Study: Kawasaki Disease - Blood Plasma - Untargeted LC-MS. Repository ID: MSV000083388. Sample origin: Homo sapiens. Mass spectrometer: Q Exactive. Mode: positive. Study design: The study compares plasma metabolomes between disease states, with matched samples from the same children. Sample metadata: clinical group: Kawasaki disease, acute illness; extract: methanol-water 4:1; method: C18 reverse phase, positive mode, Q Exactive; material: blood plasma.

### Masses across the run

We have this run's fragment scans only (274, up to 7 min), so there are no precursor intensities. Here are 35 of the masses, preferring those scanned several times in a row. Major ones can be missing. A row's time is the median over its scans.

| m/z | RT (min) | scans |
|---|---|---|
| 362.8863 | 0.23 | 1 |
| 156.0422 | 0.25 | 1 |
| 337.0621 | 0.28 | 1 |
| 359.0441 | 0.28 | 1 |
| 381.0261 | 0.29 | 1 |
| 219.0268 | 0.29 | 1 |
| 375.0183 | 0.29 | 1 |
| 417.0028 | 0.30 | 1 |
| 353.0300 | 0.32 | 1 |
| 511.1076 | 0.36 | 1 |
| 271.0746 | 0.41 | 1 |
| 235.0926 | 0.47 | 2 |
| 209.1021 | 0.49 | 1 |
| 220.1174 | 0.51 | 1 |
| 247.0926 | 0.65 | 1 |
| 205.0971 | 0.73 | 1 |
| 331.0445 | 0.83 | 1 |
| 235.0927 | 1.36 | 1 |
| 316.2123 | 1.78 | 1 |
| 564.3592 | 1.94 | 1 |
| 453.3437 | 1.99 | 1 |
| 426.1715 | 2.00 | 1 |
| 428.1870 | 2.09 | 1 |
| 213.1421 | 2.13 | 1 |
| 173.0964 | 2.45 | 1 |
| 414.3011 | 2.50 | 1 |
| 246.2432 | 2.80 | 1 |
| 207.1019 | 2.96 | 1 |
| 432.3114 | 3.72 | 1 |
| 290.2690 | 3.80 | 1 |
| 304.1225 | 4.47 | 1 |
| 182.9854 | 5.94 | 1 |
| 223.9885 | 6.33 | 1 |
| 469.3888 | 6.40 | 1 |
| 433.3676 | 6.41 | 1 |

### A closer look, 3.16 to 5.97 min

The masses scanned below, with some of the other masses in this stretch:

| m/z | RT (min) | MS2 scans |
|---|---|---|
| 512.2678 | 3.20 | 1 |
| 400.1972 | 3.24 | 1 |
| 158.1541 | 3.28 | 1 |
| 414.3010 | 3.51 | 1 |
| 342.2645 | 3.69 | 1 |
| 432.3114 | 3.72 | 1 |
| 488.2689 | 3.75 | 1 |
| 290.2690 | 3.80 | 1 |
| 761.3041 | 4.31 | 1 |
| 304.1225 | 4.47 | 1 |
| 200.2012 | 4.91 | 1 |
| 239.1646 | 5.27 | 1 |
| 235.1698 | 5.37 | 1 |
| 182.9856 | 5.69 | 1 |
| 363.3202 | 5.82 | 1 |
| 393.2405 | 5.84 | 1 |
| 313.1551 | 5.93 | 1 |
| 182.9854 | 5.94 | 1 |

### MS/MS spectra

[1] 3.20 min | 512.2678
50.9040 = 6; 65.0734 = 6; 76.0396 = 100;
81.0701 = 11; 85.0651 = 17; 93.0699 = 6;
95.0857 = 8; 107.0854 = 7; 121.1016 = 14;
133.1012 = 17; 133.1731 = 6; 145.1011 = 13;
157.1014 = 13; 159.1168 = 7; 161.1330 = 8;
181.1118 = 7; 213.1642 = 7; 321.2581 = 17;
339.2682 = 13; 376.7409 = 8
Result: Best ion formula, uncertain: C26H42NO7S+. Likely class: Steroids and steroid derivatives.
Ranked candidates: CC(CCC(=O)NCC(=O)O)C1CCC2C3CC=C4CC(OS(=O)(=O)O)CCC4(C)C3CCC12C as [M+H]+ (0.27) | CC(CCC(=O)NCC(=O)O)C1CCC2C3C(O)CC4CC(OS(=O)(=O)O)CCC4(C)C3CCC12C as [M+H-H2O]+ (0.05) | not listed (0.68)
Peak formulas, by exact mass: 339.2682 C24H35O+ | 321.2581 C24H33+ | 213.1642 C16H21+ | 161.1330 C12H17+ | 159.1168 C12H15+ | 157.1014 C12H13+ | 145.1011 C11H13+ | 133.1012 C10H13+ | 121.1016 C9H13+ | 107.0854 C8H11+ | 95.0857 C7H11+ | 93.0699 C7H9+ | 85.0651 C5H9O+ | 81.0701 C6H9+ | 76.0396 C2H6NO2+

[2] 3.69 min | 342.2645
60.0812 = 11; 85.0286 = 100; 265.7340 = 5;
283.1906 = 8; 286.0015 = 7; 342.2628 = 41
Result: Lipid: CAR 12:1 (C19H35NO4, [M+H]+).
Peak formulas, by exact mass: 342.2628 precursor | 283.1906 C16H27O4+ loss of C3H9N | 85.0286 C4H5O2+ | 60.0812 C3H10N+

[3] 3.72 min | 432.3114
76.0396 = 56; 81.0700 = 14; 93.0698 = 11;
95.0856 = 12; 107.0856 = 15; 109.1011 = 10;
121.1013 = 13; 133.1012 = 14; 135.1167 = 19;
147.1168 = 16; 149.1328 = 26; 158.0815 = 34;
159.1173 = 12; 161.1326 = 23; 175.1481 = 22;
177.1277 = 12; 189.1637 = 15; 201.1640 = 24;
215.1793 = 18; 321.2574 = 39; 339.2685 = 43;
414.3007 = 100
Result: Composition C26H42NO4+; not identified further. Likely class: Steroids and steroid derivatives. May be an in-source fragment.
Peak formulas, by exact mass: 414.3007 C26H40NO3+ loss of H2O | 339.2685 C24H35O+ loss of C2H7NO3 | 321.2574 C24H33+ | 215.1793 C16H23+ | 201.1640 C15H21+ | 189.1637 C14H21+ | 177.1277 C12H17O+ | 175.1481 C13H19+ | 161.1326 C12H17+ | 159.1173 C12H15+ | 158.0815 C7H12NO3+ | 149.1328 C11H17+ | 147.1168 C11H15+ | 135.1167 C10H15+ | 133.1012 C10H13+ | 121.1013 C9H13+ | 109.1011 C8H13+ | 107.0856 C8H11+ | 95.0856 C7H11+ | 93.0698 C7H9+ | 81.0700 C6H9+ | 76.0396 C2H6NO2+

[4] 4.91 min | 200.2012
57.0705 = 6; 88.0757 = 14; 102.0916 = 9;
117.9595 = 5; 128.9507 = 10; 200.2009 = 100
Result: C12H26NO+; most likely C12H25NO as [M+H]+. No structure assigned.
Ranked candidates for C12H25NO [M+H]+: Dodecanamide, CCCCCCCCCCCC(N)=O (0.39) | not listed (0.61)
Peak formulas, by exact mass: 200.2009 precursor | 102.0916 C5H12NO+ loss of C7H14 | 88.0757 C4H10NO+ | 57.0705 C4H9+

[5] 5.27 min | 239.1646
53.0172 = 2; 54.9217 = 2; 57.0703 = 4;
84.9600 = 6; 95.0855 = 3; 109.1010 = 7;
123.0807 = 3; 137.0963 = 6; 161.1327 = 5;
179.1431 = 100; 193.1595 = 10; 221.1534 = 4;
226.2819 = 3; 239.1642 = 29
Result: Composition C14H23O3+; not identified further.
Peak formulas, by exact mass: 239.1642 precursor | 193.1595 C13H21O+ loss of CH2O2 | 179.1431 C12H19O+ loss of C2H4O2 | 161.1327 C12H17+ loss of C2H6O3 | 137.0963 C9H13O+ | 109.1010 C8H13+ | 57.0703 C4H9+

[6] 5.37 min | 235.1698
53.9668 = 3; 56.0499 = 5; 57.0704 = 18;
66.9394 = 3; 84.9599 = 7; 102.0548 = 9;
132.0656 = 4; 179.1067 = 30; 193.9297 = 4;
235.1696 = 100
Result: C15H23O2+; most likely C15H22O2 as [M+H]+. No structure assigned.
Ranked candidates for C15H22O2 [M+H]+: 3,5-Ditert-butyl-4-hydroxybenzaldehyde, CC(C)(C)c1cc(C=O)cc(C(C)(C)C)c1O (0.46) | 3,5-Di-tert-butylsalicylaldehyde, CC(C)(C)c1cc(C=O)c(O)c(C(C)(C)C)c1 (0.07) | butan-2-yl 4-tert-butylbenzoate, CCC(C)OC(=O)c1ccc(C(C)(C)C)cc1 (0.03) | not listed (0.44)
Peak formulas, by exact mass: 235.1696 precursor | 179.1067 C11H15O2+ loss of C4H8 | 57.0704 C4H9+

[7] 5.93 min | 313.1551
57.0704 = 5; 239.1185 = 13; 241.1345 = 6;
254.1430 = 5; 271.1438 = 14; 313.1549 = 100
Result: [M+H]+ of C18H20N2O3; best candidate, uncertain: CCOC(=O)c1ncc2[nH]c3cccc(OC(C)C)c3c2c1C.
Ranked candidates for C18H20N2O3 [M+H]+: CCOC(=O)c1ncc2[nH]c3cccc(OC(C)C)c3c2c1C (0.65) | COc1ccc(-c2cccc3c2NC(C)CC(=O)N3)cc1OC (0.05) | not listed (0.30)
Peak formulas, by exact mass: 313.1549 precursor | 271.1438 C16H19N2O2+ loss of C2H2O | 241.1345 C15H17N2O+ loss of C3H4O2 | 239.1185 C15H15N2O+ loss of C3H6O2 | 57.0704 C4H9+

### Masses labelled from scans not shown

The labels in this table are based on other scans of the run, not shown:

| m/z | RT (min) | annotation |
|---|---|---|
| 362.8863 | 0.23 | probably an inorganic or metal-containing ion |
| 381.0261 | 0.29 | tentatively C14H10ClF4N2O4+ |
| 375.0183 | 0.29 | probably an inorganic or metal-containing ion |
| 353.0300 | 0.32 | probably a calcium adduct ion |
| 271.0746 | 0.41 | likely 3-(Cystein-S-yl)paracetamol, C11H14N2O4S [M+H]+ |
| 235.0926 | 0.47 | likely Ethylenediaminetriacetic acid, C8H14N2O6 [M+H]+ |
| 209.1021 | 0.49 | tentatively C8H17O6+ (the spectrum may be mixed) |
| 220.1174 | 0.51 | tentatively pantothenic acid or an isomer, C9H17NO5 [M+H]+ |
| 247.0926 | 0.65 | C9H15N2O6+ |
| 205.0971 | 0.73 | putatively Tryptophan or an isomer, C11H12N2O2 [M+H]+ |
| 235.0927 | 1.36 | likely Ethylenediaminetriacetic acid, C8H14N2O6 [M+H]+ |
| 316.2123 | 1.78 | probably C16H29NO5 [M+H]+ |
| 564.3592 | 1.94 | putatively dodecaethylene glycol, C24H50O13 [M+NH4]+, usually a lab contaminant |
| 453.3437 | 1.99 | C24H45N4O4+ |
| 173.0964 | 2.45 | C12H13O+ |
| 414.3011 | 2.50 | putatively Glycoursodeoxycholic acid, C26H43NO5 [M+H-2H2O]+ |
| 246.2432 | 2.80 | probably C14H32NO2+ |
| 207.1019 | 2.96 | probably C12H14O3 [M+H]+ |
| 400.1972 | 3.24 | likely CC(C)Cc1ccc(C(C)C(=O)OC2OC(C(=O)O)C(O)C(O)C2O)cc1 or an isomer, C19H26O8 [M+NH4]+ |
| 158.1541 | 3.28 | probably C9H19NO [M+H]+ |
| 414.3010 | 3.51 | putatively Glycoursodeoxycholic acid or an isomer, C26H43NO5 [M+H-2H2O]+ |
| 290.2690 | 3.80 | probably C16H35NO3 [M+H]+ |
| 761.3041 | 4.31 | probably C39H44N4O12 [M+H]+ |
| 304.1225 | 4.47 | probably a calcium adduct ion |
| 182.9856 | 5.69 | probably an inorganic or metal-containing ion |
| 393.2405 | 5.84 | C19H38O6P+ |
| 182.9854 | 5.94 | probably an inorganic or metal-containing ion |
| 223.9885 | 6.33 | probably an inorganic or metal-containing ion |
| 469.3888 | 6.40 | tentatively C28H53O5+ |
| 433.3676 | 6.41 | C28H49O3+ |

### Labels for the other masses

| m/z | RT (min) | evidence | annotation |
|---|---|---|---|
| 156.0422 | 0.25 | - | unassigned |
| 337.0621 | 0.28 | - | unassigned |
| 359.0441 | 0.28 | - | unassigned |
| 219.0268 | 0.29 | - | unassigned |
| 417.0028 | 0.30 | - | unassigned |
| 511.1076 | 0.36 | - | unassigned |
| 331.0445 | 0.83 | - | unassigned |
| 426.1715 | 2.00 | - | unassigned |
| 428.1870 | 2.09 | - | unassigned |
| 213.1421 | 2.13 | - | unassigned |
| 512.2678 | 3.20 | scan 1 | tentatively C26H42NO7S+ |
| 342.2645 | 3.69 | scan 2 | CAR 12:1, C19H35NO4 [M+H]+ |
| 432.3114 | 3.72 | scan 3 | C26H42NO4+ |
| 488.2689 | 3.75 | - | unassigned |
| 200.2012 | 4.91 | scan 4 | probably C12H25NO [M+H]+ |
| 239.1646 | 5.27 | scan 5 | C14H23O3+ |
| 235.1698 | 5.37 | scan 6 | probably C15H22O2 [M+H]+ |
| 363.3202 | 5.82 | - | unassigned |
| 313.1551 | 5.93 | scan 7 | tentatively CCOC(=O)c1ncc2[nH]c3cccc(OC(C)C)c3c2c1C, C18H20N2O3 [M+H]+ |